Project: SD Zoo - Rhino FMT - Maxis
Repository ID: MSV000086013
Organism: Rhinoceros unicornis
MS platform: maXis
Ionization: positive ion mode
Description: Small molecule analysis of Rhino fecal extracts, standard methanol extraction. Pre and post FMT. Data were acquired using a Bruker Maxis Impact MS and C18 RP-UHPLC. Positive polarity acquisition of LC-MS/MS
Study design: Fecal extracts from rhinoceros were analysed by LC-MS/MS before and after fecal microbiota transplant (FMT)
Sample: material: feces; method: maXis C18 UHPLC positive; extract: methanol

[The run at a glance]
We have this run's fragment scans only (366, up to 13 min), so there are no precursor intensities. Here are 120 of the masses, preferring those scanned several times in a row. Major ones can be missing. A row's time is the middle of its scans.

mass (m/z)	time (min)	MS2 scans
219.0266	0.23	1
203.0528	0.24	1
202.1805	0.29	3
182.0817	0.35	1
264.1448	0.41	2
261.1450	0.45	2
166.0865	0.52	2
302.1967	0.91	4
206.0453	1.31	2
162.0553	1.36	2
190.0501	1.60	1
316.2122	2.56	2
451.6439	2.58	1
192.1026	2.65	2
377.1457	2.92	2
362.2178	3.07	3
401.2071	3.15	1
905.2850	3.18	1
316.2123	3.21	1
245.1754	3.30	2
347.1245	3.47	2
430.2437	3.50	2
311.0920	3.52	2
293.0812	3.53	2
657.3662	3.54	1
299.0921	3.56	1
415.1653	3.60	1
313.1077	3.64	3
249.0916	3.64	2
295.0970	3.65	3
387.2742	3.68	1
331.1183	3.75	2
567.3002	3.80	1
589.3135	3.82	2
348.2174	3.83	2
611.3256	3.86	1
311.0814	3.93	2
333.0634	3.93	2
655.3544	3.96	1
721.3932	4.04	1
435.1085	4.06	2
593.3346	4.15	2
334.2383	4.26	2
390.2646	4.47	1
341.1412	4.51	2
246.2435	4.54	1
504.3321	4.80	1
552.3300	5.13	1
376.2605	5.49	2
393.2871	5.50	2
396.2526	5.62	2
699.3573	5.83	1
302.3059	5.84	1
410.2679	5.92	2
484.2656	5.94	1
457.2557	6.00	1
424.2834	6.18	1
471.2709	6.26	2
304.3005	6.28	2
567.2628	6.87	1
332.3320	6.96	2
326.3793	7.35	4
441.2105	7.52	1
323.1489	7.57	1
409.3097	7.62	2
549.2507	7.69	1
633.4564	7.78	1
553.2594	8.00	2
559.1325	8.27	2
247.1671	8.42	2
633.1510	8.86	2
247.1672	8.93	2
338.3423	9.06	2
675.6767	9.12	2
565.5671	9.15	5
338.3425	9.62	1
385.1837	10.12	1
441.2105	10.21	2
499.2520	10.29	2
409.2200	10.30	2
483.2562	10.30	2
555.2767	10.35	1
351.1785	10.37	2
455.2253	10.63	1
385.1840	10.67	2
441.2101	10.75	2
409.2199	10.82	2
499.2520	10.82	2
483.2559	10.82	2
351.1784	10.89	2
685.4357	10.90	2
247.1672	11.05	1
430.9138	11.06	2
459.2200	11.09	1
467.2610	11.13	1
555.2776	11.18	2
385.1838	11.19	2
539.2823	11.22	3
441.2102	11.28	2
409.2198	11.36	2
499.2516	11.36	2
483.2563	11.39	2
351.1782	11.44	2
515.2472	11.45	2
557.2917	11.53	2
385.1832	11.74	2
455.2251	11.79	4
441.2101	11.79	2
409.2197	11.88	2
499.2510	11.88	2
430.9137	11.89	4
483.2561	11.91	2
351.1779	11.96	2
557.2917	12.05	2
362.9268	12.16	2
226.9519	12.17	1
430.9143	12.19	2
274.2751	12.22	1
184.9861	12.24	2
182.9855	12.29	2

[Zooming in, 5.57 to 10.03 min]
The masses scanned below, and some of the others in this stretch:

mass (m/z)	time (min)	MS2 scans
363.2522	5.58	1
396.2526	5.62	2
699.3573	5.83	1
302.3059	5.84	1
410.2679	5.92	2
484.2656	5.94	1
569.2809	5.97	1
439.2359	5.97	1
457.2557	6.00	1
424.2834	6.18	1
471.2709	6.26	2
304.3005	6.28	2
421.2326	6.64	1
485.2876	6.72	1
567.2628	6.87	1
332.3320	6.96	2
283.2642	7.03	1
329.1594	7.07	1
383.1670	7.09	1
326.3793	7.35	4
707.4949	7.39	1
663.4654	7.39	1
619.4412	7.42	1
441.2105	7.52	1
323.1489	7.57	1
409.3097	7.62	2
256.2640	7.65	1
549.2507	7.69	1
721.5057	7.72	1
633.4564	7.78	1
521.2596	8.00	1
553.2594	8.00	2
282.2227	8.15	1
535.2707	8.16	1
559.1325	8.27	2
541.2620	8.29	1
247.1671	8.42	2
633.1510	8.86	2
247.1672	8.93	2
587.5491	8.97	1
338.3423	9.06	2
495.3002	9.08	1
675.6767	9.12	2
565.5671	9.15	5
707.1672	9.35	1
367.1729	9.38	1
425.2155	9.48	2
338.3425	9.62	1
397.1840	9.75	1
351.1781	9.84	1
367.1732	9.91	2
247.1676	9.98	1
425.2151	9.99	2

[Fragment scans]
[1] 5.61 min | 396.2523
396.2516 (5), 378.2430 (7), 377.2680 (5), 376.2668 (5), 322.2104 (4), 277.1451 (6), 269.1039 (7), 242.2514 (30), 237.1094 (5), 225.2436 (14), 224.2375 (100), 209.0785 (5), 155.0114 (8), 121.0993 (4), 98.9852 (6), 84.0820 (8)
Ion formula probably C18H39NO6P+. A better scan would help confirm this.
Peak formulas, by exact mass: 84.0820: C5H10N+; 98.9852: H4O4P+; 155.0114: C3H8O5P+; 224.2375: C15H30N+; 378.2430: C18H37NO5P+ (loss of H2O); 396.2516: precursor

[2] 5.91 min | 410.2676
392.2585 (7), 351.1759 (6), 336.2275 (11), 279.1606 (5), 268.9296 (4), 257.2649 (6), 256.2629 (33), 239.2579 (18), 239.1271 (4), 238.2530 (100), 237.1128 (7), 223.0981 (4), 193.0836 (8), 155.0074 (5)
Probably LPE O-14:1, C19H40NO6P, as [M+H]+. A better scan would help confirm this.
Peak formulas, by exact mass: 238.2530: C16H32N+; 392.2585: C19H39NO5P+ (loss of H2O)

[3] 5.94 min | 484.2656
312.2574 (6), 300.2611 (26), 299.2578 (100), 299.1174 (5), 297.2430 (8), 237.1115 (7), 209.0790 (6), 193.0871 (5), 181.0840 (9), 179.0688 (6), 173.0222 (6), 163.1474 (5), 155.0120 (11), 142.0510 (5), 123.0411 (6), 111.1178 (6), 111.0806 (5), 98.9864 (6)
Ion formula probably C21H43NO9P+. Likely class: Glycerophospholipids. A better scan would help confirm this.
Peak formulas, by exact mass: 111.0806: C7H11O+; 111.1178: C8H15+; 142.0510: C6H8NO3+; 173.0222: C3H10O6P+; 193.0871: C11H13O3+; 297.2430: C18H33O3+; 299.2578: C18H35O3+

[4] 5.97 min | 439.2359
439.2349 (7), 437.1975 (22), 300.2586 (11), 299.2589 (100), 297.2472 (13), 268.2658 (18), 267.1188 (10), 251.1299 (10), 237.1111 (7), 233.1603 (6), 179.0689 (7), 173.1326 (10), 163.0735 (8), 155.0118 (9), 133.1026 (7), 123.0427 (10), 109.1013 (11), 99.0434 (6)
Small ions: 173.1326 C13H17+, 109.1013 C8H13+.

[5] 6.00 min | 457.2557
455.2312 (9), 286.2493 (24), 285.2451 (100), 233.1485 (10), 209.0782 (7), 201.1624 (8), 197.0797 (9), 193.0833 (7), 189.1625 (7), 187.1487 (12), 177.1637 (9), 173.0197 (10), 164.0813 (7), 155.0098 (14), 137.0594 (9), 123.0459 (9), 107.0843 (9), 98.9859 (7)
Ion formula probably C20H42O9P+.

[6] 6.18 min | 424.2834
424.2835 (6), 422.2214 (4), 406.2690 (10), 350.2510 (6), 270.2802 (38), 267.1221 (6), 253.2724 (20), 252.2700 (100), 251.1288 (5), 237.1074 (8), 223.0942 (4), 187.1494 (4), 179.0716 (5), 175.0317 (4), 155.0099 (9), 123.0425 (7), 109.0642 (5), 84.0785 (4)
Ion formula probably C20H43NO6P+. A better scan would help confirm this.
Peak formulas, by exact mass: 109.0642: C7H9O+; 155.0099: C3H8O5P+; 179.0716: C10H11O3+; 252.2700: C17H34N+; 270.2802: C17H36NO+; 424.2835: precursor

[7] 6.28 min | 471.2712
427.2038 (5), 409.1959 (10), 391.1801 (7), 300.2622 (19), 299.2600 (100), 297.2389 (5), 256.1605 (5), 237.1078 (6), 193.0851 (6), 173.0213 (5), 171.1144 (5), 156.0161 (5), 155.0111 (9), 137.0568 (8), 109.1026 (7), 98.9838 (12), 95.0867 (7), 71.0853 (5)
A weak lead: LPG 15:0, C21H43O9P, [M+H]+. A better scan would help confirm this.
Peak formulas, by exact mass: 71.0853: C5H11+; 95.0867: C7H11+; 98.9838: H4O4P+; 155.0111: C3H8O5P+; 173.0213: C3H10O6P+; 299.2600: C18H35O3+

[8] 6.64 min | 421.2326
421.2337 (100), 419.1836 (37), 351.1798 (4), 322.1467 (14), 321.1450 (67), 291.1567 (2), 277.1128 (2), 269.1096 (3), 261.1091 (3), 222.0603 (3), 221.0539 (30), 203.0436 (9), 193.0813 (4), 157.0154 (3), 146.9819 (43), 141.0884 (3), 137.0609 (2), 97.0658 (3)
[M+Na]+ of C18H39O7P: Tri(butoxyethyl)phosphate, CCCCOCCOP(=O)(OCCOCCCC)OCCOCCCC, or an isomer much like it. Likely class: Organic phosphoric acids and derivatives. A better scan would help confirm this.
Peak formulas, by exact mass: 97.0658: C6H9O+; 141.0884: C6H14NaO2+; 146.9819: C2H5NaO4P+; 321.1450: C12H27NaO6P+; 421.2337: precursor
Chance of each structure for C18H39O7P [M+Na]+: Tri(butoxyethyl)phosphate, CCCCOCCOP(=O)(OCCOCCCC)OCCOCCCC, p=0.44; not listed, p=0.56

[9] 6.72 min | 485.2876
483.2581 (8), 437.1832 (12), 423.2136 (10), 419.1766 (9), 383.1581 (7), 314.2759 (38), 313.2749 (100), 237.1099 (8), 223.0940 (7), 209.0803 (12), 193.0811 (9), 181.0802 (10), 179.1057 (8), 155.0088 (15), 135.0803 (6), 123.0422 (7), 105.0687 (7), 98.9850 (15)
Probably LPG 16:0, C22H45O9P, as [M+H]+.
Peak formulas, by exact mass: 98.9850: H4O4P+; 135.0803: C9H11O+; 313.2749: C19H37O3+; 423.2136: C19H36O8P+

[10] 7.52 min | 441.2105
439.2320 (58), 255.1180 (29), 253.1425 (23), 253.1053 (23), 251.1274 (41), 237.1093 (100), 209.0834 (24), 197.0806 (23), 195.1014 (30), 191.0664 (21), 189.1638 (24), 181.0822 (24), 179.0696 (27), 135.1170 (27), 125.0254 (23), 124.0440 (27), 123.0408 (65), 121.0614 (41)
Small ions: 135.1170 C10H15+.

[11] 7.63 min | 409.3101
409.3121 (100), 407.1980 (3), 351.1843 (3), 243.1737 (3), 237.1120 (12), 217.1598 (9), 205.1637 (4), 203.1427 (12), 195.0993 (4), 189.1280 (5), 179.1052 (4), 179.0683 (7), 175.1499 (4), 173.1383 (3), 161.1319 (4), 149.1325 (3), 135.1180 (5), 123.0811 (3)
Ion formula probably C28H41O2+.

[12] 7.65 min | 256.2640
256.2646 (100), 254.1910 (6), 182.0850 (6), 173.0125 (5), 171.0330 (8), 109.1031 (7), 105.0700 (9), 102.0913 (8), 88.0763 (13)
Ion C16H34NO+, likely [M+H]+ of C16H33NO; structure open.

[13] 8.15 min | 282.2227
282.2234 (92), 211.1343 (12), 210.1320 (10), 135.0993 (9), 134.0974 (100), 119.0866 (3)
Tentatively N-phenyl-4-(2,4,4-trimethylpentan-2-yl)aniline, CC(C)(C)CC(C)(C)c1ccc(Nc2ccccc2)cc1 (C20H27N, [M+H]+).
Peak formulas, by exact mass: 134.0974: C9H12N+; 282.2234: precursor
Chance of each structure for C20H27N [M+H]+: N-phenyl-4-(2,4,4-trimethylpentan-2-yl)aniline, CC(C)(C)CC(C)(C)c1ccc(Nc2ccccc2)cc1, p=0.58; DBDPA, CC(C)(C)c1ccc(Nc2ccc(C(C)(C)C)cc2)cc1, p=0.10; 4-(2-methylheptan-2-yl)-N-phenylaniline, CCCCCC(C)(C)c1ccc(Nc2ccccc2)cc1, p=0.06; not listed, p=0.26

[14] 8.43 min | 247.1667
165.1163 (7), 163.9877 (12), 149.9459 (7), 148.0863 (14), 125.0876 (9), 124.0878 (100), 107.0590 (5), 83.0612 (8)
The ion is C12H19N6+. A better scan would help confirm this.
Peak formulas, by exact mass: 83.0612: C4H7N2+; 124.0878: C6H10N3+

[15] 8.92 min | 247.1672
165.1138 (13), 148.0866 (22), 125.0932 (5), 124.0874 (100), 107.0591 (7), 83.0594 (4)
Ion formula probably C12H19N6+.
Peak formulas, by exact mass: 124.0874: C6H10N3+; 148.0866: C8H10N3+ (loss of C4H9N3); 165.1138: C8H13N4+ (loss of C4H6N2)

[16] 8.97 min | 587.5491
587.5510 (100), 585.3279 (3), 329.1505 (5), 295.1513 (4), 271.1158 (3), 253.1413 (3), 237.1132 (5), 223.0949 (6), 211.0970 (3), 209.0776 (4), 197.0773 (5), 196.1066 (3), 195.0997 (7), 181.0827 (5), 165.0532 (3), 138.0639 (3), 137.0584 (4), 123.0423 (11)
Ion formula probably C36H72N2NaO2+. This ion alone may not settle the call.

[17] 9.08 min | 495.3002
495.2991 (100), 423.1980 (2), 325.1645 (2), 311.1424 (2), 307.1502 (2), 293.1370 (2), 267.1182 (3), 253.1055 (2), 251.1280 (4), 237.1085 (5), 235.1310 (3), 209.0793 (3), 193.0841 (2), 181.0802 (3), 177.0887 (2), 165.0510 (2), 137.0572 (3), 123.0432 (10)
The ion is C29H45NaO3P+. This ion alone may not settle the call.

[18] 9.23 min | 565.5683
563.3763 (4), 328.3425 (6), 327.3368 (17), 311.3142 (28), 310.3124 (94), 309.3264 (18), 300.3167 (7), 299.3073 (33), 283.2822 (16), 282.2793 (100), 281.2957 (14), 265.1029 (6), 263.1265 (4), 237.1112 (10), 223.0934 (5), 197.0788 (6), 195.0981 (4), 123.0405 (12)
Likely N-[2-(hexadecanoylamino)ethyl]octadecanamide, CCCCCCCCCCCCCCCCCC(=O)NCCNC(=O)CCCCCCCCCCCCCCC or a close isomer (C36H72N2O2, [M+H]+).
Peak formulas, by exact mass: 281.2957: C18H37N2+; 282.2793: C18H36NO+; 299.3073: C18H39N2O+; 309.3264: C20H41N2+; 310.3124: C20H40NO+; 327.3368: C20H43N2O+

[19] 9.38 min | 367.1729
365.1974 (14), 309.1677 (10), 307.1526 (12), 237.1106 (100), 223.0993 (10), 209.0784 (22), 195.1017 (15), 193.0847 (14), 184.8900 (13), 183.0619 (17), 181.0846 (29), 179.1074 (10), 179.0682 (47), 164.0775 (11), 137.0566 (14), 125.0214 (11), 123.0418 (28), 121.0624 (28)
Ion C17H28NaO7+, likely [M+Na]+ of C17H28O7; structure open. A better scan would help confirm this.
Peak formulas, by exact mass: 121.0624: C6H10NaO+; 125.0214: C4H6NaO3+; 179.0682: C8H12NaO3+; 179.1074: C11H15O2+; 181.0846: C8H14NaO3+; 193.0847: C9H14NaO3+; 195.1017: C11H15O3+; 209.0784: C9H14NaO4+; 307.1526: C15H24NaO5+ (loss of C2H4O2); 309.1677: C15H26NaO5+ (loss of C2H2O2)

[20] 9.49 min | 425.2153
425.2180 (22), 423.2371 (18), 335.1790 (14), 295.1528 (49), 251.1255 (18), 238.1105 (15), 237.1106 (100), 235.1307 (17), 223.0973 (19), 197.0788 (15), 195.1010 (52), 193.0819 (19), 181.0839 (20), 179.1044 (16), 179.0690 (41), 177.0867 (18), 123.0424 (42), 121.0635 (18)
Ion C20H34NaO8+, likely [M+Na]+ of C20H34O8; structure open.
Peak formulas, by exact mass: 121.0635: C6H10NaO+; 179.0690: C8H12NaO3+; 179.1044: C9H16NaO2+; 181.0839: C8H14NaO3+; 197.0788: C8H14NaO4+; 223.0973: C12H15O4+; 235.1307: C12H20NaO3+; 251.1255: C12H20NaO4+; 295.1528: C14H24NaO5+; 425.2180: precursor

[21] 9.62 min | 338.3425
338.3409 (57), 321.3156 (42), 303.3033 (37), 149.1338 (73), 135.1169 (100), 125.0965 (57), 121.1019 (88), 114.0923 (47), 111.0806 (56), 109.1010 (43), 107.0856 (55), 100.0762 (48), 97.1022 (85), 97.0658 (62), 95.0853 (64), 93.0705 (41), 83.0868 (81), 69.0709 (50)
Ion C22H44NO+, likely [M+H]+ of C22H43NO; structure open.
Peak formulas, by exact mass: 69.0709: C5H9+; 83.0868: C6H11+; 93.0705: C7H9+; 95.0853: C7H11+; 97.0658: C6H9O+; 97.1022: C7H13+; 100.0762: C5H10NO+; 107.0856: C8H11+; 109.1010: C8H13+; 111.0806: C7H11O+; 114.0923: C6H12NO+; 121.1019: C9H13+; 125.0965: C8H13O+; 135.1169: C10H15+; 149.1338: C11H17+; 321.3156: C22H41O+ (loss of NH3); 338.3409: precursor

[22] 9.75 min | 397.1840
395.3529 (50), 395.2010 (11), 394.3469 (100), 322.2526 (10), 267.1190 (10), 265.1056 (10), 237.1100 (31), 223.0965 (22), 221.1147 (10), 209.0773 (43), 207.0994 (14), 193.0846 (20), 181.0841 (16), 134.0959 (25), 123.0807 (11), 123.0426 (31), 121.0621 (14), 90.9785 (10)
Ion formula probably C18H30NaO8+.

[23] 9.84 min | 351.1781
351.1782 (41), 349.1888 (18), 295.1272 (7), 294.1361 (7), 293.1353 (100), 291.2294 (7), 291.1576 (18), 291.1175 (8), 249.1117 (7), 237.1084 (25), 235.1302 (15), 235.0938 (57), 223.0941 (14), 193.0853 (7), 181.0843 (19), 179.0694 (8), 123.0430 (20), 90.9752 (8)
Ion formula probably C17H28NaO6+. A better scan would help confirm this.

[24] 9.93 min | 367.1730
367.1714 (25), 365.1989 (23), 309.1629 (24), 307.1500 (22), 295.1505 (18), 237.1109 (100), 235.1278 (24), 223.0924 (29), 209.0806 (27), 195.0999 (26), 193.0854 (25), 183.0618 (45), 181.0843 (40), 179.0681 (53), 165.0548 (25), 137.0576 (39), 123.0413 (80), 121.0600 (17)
Ion C17H28NaO7+, likely [M+Na]+ of C17H28O7; structure open. A better scan would help confirm this.
Peak formulas, by exact mass: 165.0548: C9H9O3+; 179.0681: C8H12NaO3+; 181.0843: C8H14NaO3+; 195.0999: C9H16NaO3+; 209.0806: C11H13O4+; 367.1714: precursor

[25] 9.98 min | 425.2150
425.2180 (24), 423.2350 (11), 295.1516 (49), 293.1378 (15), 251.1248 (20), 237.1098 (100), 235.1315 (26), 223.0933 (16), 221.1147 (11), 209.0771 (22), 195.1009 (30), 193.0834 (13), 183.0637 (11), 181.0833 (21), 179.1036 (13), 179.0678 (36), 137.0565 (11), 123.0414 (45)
Ion C20H34NaO8+, likely [M+Na]+ of C20H34O8; structure open.
Peak formulas, by exact mass: 179.0678: C8H12NaO3+; 181.0833: C8H14NaO3+; 183.0637: C7H12NaO4+; 193.0834: C9H14NaO3+; 221.1147: C11H18NaO3+; 235.1315: C12H20NaO3+; 293.1378: C14H22NaO5+; 295.1516: C14H24NaO5+; 425.2180: precursor

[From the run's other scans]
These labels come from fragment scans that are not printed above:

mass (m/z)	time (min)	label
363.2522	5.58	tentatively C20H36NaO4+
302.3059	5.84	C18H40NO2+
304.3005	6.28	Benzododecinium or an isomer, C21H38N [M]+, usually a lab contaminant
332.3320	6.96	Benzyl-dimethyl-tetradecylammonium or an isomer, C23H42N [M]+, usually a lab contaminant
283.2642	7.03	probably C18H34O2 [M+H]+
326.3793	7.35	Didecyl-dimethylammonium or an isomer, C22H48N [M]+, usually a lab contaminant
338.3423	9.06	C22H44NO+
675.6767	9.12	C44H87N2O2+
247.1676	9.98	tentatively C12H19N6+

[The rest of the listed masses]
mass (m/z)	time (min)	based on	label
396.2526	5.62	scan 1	tentatively C18H39NO6P+
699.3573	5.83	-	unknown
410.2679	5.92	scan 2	likely LPE O-14:1, C19H40NO6P [M+H]+
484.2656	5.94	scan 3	tentatively C21H43NO9P+
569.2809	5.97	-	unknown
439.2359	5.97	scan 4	unknown
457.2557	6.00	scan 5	tentatively C20H42O9P+
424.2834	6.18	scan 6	tentatively C20H43NO6P+
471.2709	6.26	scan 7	tentatively LPG 15:0, C21H43O9P [M+H]+
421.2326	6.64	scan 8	likely Tri(butoxyethyl)phosphate or an isomer, C18H39O7P [M+Na]+, usually a lab contaminant
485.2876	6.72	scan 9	likely LPG 16:0, C22H45O9P [M+H]+
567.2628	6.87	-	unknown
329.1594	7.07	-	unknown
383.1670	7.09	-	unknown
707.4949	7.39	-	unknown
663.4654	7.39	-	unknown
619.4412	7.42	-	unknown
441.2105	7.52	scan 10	unknown
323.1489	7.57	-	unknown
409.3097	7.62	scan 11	tentatively C28H41O2+
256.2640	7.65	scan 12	probably C16H33NO [M+H]+
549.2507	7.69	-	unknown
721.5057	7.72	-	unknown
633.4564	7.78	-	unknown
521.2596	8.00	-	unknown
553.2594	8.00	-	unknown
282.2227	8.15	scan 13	tentatively N-phenyl-4-(2,4,4-trimethylpentan-2-yl)aniline, C20H27N [M+H]+, usually a lab contaminant
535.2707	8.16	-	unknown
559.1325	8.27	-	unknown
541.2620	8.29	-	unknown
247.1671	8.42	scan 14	probably C12H19N6+
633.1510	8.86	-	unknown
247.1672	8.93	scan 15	tentatively C12H19N6+
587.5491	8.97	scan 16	tentatively C36H72N2NaO2+
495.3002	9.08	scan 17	probably C29H45NaO3P+
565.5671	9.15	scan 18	likely N-[2-(hexadecanoylamino)ethyl]octadecanamide or an isomer, C36H72N2O2 [M+H]+, usually a lab contaminant
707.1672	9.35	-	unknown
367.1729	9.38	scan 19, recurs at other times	probably C17H28O7 [M+Na]+ (perhaps background, or a peak's tail)
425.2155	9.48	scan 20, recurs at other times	probably C20H34O8 [M+Na]+ (perhaps background, or a peak's tail)
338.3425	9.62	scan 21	probably C22H43NO [M+H]+
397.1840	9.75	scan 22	tentatively C18H30NaO8+
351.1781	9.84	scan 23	tentatively C17H28NaO6+
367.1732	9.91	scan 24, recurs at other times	probably C17H28O7 [M+Na]+ (perhaps background, or a peak's tail)
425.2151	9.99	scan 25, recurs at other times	probably C20H34O8 [M+Na]+ (perhaps background, or a peak's tail)